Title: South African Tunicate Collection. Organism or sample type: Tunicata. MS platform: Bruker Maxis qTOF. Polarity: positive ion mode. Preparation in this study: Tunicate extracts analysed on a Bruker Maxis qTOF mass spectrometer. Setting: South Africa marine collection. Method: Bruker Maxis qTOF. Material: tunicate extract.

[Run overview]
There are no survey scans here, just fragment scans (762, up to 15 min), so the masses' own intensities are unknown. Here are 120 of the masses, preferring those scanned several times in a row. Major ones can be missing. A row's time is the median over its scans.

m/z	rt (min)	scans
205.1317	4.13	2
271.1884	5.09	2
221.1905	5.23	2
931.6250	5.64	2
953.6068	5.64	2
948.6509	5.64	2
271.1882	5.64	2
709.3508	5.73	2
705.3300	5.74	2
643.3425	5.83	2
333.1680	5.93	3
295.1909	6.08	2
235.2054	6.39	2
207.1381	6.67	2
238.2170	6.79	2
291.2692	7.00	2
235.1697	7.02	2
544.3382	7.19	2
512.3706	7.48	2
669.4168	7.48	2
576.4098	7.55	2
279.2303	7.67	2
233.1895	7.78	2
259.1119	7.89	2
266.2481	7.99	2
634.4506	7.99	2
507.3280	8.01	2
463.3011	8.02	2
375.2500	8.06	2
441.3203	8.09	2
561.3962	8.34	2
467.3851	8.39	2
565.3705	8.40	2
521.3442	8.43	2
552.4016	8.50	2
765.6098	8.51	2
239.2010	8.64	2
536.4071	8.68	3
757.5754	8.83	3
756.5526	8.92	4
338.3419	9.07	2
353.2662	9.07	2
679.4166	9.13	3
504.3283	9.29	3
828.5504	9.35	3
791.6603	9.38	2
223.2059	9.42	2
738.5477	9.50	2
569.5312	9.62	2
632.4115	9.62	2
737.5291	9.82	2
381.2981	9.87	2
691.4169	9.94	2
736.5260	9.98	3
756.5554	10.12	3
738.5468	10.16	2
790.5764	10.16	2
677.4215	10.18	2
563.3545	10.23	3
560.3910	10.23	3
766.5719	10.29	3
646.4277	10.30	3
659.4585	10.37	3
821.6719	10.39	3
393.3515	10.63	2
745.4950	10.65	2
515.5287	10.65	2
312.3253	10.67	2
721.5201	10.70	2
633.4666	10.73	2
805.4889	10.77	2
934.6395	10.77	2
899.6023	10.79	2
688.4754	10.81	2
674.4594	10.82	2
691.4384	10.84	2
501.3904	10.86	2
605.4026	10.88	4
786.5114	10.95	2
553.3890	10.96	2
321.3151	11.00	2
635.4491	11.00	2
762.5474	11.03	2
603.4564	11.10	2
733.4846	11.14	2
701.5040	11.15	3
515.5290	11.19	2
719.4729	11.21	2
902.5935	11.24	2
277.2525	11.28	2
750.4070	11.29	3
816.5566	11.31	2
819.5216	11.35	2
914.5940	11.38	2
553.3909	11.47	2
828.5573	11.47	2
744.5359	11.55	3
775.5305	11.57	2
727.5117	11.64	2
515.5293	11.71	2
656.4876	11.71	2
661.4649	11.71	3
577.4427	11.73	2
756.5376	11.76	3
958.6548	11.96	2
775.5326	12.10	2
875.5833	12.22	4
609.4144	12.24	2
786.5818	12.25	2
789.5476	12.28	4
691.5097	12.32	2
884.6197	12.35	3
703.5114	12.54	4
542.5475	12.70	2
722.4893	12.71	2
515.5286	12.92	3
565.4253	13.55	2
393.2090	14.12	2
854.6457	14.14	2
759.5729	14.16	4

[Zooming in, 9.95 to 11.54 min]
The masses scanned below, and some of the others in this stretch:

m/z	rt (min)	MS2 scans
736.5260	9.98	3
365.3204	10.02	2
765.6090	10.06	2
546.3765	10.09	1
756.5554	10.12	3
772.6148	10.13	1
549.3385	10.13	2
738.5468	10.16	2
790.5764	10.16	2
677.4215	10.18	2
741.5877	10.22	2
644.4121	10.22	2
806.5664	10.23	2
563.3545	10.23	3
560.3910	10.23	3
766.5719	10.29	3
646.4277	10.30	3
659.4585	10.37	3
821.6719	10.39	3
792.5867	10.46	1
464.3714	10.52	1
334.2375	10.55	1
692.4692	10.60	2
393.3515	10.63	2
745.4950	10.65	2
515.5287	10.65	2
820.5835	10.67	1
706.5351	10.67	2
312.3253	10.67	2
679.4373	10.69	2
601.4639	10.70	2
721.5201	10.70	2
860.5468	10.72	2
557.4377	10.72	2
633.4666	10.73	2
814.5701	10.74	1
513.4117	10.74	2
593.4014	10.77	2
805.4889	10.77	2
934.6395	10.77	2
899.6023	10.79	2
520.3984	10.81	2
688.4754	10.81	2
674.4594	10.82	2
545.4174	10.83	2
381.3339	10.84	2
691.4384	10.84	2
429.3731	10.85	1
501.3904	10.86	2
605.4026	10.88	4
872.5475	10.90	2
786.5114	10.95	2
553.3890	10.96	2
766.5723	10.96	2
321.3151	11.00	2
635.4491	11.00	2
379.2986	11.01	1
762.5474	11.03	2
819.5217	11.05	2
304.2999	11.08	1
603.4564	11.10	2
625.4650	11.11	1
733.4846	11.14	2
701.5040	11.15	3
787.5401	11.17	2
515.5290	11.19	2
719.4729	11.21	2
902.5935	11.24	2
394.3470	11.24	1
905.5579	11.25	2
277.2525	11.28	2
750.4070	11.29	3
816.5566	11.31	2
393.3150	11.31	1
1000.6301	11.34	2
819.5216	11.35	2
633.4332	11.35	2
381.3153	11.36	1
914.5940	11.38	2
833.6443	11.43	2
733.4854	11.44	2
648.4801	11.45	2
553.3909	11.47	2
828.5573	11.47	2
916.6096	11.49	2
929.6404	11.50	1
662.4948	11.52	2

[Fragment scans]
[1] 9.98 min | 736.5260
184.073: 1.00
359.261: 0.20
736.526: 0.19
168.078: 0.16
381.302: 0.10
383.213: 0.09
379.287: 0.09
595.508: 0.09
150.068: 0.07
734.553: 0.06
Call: Ion formula probably C42H75NO7P+. Estimated probability 0.75. Likely class: Glycerophospholipids.
Peaks:
168.078: C5H15NO3P+
184.073: C5H15NO4P+
379.287: C23H39O4+
381.302: C23H41O4+
736.526: C42H75NO7P+ (precursor)

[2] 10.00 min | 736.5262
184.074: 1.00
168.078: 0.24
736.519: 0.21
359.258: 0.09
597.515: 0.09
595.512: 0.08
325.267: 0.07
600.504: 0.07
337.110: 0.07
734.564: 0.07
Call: Ion formula probably C42H75NO7P+. Estimated probability 0.75.
Peaks:
168.078: C5H15NO3P+
184.074: C5H15NO4P+
359.258: C23H35O3+
595.512: C40H67O3+

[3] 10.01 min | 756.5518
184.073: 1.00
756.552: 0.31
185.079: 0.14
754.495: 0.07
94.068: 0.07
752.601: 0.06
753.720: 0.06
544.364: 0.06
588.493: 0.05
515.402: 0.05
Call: PC 34:3, C42H78NO8P, [M+H]+; phosphatidylcholine by its class-specific fragments. Sum composition; the individual chains are not resolved.
Peaks:
184.073: C5H15NO4P+
756.552: C42H79NO8P+ (precursor)

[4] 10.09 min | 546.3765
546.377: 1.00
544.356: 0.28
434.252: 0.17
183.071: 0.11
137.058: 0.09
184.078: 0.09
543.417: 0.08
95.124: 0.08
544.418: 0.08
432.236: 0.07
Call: Unassigned.

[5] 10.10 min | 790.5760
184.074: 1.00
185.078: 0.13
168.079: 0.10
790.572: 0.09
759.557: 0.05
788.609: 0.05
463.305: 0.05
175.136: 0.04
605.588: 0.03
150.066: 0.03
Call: Lipid: PC O-38:7 (C46H80NO7P, [M+H]+).
Peaks:
168.079: C5H15NO3P+
184.074: C5H15NO4P+
790.572: C46H81NO7P+ (precursor)

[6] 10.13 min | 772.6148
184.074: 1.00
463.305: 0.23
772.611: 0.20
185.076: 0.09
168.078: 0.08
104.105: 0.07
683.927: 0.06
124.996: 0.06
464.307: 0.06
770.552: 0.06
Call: A weak lead: PC O-36:2, C44H86NO7P, [M+H]+. Estimated probability 0.58.
Peaks:
168.078: C5H15NO3P+
184.074: C5H15NO4P+

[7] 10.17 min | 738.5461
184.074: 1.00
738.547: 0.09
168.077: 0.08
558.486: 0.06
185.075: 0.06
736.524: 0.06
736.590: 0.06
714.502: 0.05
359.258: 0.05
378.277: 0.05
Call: Lipid: PC O-34:5 (C42H76NO7P, [M+H]+).
Peaks:
184.074: C5H15NO4P+
359.258: C23H35O3+
738.547: C42H77NO7P+ (precursor)

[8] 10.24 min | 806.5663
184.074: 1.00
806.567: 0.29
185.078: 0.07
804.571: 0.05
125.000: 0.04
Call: Fragments are those of a phosphatidylcholine. Mass fits PC 38:6, C46H80NO8P, as [M+H]+. Only the total of carbons and double bonds is known.
Peaks:
184.074: C5H15NO4P+
806.567: C46H81NO8P+ (precursor)

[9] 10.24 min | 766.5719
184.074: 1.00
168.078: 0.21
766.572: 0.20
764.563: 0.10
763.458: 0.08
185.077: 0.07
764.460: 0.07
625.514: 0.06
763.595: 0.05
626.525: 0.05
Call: Ion formula C44H81NO7P+; adduct and structure open. Estimated probability 0.98.
Peaks:
168.078: C5H15NO3P+
184.074: C5H15NO4P+
626.525: C37H73NO4P+
766.572: C44H81NO7P+ (precursor)

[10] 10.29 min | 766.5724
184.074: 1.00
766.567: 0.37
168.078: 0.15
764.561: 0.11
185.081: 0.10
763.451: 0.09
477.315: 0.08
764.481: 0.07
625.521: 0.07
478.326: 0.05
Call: Ion formula C44H81NO7P+; adduct and structure open. Estimated probability 0.98. Likely class: Glycerophospholipids.
Peaks:
168.078: C5H15NO3P+
184.074: C5H15NO4P+
185.081: C9H13O4+
477.315: C28H46O4P+
766.567: C44H81NO7P+ (precursor)

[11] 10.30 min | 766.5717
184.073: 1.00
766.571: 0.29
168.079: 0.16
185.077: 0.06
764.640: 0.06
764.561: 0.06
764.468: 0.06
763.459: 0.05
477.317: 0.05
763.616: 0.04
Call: Level 3: PC O-36:5 | C44H80NO7P | [M+H]+.
Peaks:
168.079: C5H15NO3P+
184.073: C5H15NO4P+
477.317: C28H46O4P+
766.571: C44H81NO7P+ (precursor)

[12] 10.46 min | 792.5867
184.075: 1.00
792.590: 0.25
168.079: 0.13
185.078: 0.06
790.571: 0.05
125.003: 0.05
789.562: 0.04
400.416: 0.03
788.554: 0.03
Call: ether phosphatidylcholine; PC O-38:6; C46H82NO7P; [M+H]+. Sum composition; the individual chains are not resolved.
Peaks:
168.079: C5H15NO3P+
792.590: C46H83NO7P+ (precursor)

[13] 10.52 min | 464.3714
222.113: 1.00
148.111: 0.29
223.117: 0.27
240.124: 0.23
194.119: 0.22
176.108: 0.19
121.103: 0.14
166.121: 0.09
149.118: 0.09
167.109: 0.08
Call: Ion formula C28H50NO4+; adduct and structure open. Estimated probability 0.93. Likely class: Fatty Acyls.
Peaks:
121.103: C9H13+
148.111: C10H14N+
149.118: C7H17O3+
176.108: C11H14NO+
194.119: C11H16NO2+
222.113: C12H16NO3+
240.124: C12H18NO4+

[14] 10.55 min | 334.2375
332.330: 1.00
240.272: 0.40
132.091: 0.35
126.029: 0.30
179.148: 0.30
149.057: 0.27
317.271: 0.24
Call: Ion formula probably C20H32NO3+. Some main peaks are unassigned, so the spectrum may be mixed.

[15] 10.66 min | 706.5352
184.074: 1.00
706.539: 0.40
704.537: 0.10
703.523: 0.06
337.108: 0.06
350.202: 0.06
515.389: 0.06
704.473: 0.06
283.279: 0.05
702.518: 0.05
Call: Level 3: PC 30:0 | C38H76NO8P | [M+H]+.
Peaks:
184.074: C5H15NO4P+
515.389: C29H56O5P+
706.539: C38H77NO8P+ (precursor)

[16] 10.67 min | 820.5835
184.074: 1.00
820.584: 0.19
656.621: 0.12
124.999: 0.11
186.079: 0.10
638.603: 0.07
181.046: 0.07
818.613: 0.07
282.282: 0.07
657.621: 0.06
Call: Ion formula C47H83NO8P+; adduct and structure open. Estimated probability 0.99.
Peaks:
124.999: C2H6O4P+
184.074: C5H15NO4P+
282.282: C18H36NO+
820.584: C47H83NO8P+ (precursor)

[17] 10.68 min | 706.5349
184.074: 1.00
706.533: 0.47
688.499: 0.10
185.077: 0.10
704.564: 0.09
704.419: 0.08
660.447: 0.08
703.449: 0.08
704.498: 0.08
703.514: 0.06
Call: phosphatidylcholine; PC 30:0; C38H76NO8P; [M+H]+. Only the total of carbons and double bonds is known.
Peaks:
184.074: C5H15NO4P+
706.533: C38H77NO8P+ (precursor)

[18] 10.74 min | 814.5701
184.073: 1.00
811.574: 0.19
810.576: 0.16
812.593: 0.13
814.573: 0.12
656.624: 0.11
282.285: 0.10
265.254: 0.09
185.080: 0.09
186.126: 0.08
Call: Ion formula C46H82NNaO7P+; adduct and structure open. Estimated probability 0.93. Likely class: Glycerophospholipids. Another ion of the same compound would help confirm this.
Peaks:
186.126: C11H17NNa+
265.254: C18H33O+
814.573: C46H82NNaO7P+ (precursor)

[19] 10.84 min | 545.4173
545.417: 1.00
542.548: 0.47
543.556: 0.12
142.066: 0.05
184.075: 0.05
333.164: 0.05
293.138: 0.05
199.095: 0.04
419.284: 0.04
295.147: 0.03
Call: Fragments with one fitting formula: 142.066 C10H8N+.

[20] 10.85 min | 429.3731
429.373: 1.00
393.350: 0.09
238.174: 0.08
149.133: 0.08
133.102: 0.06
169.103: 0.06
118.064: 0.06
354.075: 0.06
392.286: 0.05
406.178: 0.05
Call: Ion formula C29H49O2+; adduct and structure open.

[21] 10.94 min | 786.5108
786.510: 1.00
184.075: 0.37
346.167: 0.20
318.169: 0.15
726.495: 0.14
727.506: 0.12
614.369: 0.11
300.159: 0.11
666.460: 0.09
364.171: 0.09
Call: Level 4: C45H73NO8P+.
Peaks:
346.167: C19H24NO5+
727.506: C44H72O6P+ loss of CHNO2
786.510: C45H73NO8P+ (precursor)

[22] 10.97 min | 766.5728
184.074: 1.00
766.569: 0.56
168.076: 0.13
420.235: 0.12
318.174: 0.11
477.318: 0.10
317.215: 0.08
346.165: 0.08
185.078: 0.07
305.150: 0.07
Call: [M+H]+ of PC O-36:5, C44H80NO7P (rule-based lipid annotation). Sum composition; the individual chains are not resolved.
Peaks:
184.074: C5H15NO4P+
305.150: C14H26O5P+
477.318: C28H46O4P+
766.569: C44H81NO7P+ (precursor)

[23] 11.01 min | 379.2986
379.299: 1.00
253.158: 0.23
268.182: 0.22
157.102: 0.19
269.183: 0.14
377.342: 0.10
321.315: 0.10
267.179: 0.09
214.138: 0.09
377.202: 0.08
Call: Candidate ion formulas, none certain: C27H39O+ 0.43. Fragments with one fitting formula: 157.102 C12H13+.

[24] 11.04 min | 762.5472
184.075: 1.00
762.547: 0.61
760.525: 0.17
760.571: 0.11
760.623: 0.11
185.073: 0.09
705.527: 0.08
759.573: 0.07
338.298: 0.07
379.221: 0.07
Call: [M+H]+ of PC O-36:7, C44H76NO7P (rule-based lipid annotation). Sum composition; the individual chains are not resolved.
Peaks:
705.527: C42H74O6P+ loss of C2H3NO
762.547: C44H77NO7P+ (precursor)

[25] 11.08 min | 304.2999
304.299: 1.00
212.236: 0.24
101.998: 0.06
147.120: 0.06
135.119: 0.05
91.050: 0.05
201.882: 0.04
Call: Ion formula C21H38N+; adduct and structure open.

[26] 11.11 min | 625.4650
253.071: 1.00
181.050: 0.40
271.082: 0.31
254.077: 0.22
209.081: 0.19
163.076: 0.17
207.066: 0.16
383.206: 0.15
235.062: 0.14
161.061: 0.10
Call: Ion formula probably C36H65O8+. Estimated probability 0.59.
Peaks:
161.061: C10H9O2+
163.076: C10H11O2+
181.050: C9H9O4+
207.066: C11H11O4+
209.081: C11H13O4+
235.062: C12H11O5+
253.071: C12H13O6+
271.082: C12H15O7+
383.206: C20H31O7+

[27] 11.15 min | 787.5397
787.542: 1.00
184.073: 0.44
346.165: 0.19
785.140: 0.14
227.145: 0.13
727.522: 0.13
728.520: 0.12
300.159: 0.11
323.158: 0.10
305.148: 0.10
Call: Precursor loses C2H4O2 to 727.522.

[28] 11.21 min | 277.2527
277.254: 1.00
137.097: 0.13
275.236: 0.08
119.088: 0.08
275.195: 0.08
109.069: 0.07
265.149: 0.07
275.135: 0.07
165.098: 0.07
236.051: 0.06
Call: Ion formula probably C19H33O+.

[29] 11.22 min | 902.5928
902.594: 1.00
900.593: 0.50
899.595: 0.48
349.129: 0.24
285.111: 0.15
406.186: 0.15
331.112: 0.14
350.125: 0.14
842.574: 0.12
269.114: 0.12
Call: Precursor loses C2H4O2 to 842.574.

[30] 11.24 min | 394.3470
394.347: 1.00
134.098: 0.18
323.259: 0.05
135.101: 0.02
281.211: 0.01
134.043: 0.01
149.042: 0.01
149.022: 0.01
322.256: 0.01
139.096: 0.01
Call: [M+H]+ of C28H43N; best candidate, uncertain: DODPA, CC(C)(C)CC(C)(C)c1ccc(Nc2ccc(C(C)(C)CC(C)(C)C)cc2)cc1. A better scan would help confirm this. Estimated probability 0.66.
Structure candidates for C28H43N [M+H]+, most likely first:
DODPA, CC(C)(C)CC(C)(C)c1ccc(Nc2ccc(C(C)(C)CC(C)(C)C)cc2)cc1 (66%)
CCCCCC(C)(C)c1ccc(Nc2ccc(C(C)(C)CCCCC)cc2)cc1 (11%)
CCC(C)(C)C(C)(C)c1ccc(Nc2ccc(C(C)(C)C(C)(C)CC)cc2)cc1 (4%)
none of these (19%)
Peaks:
134.098: C9H12N+
322.256: C23H32N+ loss of C5H12
394.347: C28H44N+ (precursor)

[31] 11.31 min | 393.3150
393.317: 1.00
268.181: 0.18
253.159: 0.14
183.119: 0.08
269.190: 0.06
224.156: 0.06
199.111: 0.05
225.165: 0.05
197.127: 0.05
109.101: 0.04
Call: Ion formula probably C28H41O+. Estimated probability 0.87.
Structure candidates, most likely first:
1alpha,25-dihydroxyvitamin D2, C=C1C(=CC=C2CCCC3(C)C2CCC3C(C)C=CC(C)C(C)(C)O)CC(O)CC1O as [M+H-2H2O]+ (11%)
C=CC(=CCCC)C(C)=CC1CCC=C(C2=CC=CC(OC)CC2)C=C1CCC as [M+H]+ (7%)
1alpha,24S-Dihydroxyvitamin D2, C=C1C(=CC=C2CCCC3(C)C2CCC3C(C)C=CC(C)(O)C(C)C)CC(O)CC1O as [M+H-2H2O]+ (6%)
none of these (76%)
Peaks:
109.101: C8H13+
183.119: C14H15+
199.111: C14H15O+
225.165: C17H21+
253.159: C18H21O+
269.190: C19H25O+
393.317: C28H41O+ (precursor)

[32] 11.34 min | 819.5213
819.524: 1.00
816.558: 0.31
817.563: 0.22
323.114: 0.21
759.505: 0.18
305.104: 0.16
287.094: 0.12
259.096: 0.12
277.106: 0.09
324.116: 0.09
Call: Likely formula C44H76O12 ([M+Na]+, ion C44H76NaO12+). Estimated probability 0.76.
Peaks:
287.094: C16H15O5+
305.104: C16H17O6+
323.114: C16H19O7+
819.524: C44H76NaO12+ (precursor)

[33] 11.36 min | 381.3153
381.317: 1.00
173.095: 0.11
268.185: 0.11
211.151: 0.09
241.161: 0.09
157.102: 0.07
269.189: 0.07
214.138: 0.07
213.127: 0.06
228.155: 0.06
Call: Fragments with one fitting formula: 157.102 C12H13+.

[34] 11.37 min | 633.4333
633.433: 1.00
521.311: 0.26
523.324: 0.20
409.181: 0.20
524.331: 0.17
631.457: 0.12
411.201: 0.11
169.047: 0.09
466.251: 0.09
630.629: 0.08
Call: Ion formula probably C35H62NaO8+. Estimated probability 0.64.
Peaks:
169.047: C6H10NaO4+
409.181: C19H30NaO8+
521.311: C27H46NaO8+
633.433: C35H62NaO8+ (precursor)

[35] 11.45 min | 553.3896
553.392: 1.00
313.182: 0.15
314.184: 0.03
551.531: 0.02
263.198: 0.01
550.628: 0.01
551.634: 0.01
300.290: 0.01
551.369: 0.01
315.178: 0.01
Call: Ion formula probably C30H58NaO5S+. Estimated probability 0.71.
Structure candidates for C30H58O5S [M+Na]+, most likely first:
Didodecyl 3,3'-sulphinylbispropionate, CCCCCCCCCCCCOC(=O)CC[S+]([O-])CCC(=O)OCCCCCCCCCCCC (37%)
none of these (63%)
Peaks:
263.198: C15H28NaO2+
553.392: C30H58NaO5S+ (precursor)

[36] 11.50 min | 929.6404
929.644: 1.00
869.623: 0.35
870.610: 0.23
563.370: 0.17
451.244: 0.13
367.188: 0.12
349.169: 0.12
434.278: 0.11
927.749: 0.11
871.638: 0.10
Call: Precursor loses C2H4O2 to 869.623.

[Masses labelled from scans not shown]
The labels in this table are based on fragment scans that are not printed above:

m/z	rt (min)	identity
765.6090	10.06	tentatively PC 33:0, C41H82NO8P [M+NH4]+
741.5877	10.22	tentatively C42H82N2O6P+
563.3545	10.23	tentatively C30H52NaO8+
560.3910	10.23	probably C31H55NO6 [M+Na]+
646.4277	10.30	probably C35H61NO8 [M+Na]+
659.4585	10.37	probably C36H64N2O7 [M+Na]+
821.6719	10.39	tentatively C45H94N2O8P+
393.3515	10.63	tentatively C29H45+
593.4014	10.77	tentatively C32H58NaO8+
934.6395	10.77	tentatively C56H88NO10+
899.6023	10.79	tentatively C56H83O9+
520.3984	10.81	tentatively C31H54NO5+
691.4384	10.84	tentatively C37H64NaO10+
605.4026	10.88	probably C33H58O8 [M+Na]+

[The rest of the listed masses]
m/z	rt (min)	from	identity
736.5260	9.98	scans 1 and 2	tentatively C42H75NO7P+
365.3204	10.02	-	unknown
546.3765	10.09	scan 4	unknown
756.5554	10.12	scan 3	PC 34:3, C42H78NO8P [M+H]+
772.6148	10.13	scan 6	tentatively PC O-36:2, C44H86NO7P [M+H]+
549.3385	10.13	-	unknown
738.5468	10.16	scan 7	PC O-34:5, C42H76NO7P [M+H]+
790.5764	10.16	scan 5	PC O-38:7, C46H80NO7P [M+H]+
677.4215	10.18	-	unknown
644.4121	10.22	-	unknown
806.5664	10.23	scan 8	PC 38:6, C46H80NO8P [M+H]+
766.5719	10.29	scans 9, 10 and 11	PC O-36:5, C44H80NO7P [M+H]+
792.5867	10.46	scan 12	PC O-38:6, C46H82NO7P [M+H]+
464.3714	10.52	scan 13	C28H50NO4+
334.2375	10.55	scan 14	tentatively C20H32NO3+ (the spectrum may be mixed)
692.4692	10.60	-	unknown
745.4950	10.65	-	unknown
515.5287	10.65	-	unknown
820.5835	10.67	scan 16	C47H83NO8P+
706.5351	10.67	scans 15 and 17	PC 30:0, C38H76NO8P [M+H]+
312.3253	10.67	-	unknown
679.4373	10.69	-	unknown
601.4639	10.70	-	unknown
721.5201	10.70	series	probably a PEG-type polymer or detergent, in a series with steps of C2H4O
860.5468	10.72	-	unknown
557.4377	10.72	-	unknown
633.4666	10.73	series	probably a PEG-type polymer or detergent, in a series with steps of C2H4O
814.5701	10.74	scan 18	probably C46H82NNaO7P+
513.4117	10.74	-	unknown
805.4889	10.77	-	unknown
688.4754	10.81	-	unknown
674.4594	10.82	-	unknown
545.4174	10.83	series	probably a PEG-type polymer or detergent, in a series with steps of C2H4O
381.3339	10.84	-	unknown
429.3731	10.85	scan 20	probably C29H49O2+
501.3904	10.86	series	probably a PEG-type polymer or detergent, in a series with steps of C2H4O
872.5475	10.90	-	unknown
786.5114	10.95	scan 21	C45H73NO8P+
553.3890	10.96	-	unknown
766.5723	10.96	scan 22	PC O-36:5, C44H80NO7P [M+H]+
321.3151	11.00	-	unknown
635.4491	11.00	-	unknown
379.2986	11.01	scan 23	unknown
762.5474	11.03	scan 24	PC O-36:7, C44H76NO7P [M+H]+
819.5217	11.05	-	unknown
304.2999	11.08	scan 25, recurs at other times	probably C21H38N+ (perhaps background, or a peak's tail)
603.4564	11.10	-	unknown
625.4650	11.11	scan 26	tentatively C36H65O8+
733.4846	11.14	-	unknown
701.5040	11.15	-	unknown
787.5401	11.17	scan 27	unknown
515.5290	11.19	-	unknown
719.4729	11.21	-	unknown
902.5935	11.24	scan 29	unknown
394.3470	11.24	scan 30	tentatively DODPA, C28H43N [M+H]+, usually a lab contaminant
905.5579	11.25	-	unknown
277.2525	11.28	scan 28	tentatively C19H33O+
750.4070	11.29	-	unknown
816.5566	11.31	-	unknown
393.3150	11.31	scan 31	tentatively C28H41O+
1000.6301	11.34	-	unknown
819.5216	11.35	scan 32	probably C44H76O12 [M+Na]+
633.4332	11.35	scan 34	tentatively C35H62NaO8+
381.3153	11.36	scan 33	unknown
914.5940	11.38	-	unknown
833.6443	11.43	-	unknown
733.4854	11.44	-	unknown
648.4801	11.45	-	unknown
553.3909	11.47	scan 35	tentatively C30H58NaO5S+
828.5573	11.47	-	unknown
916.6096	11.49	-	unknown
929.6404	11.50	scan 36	unknown
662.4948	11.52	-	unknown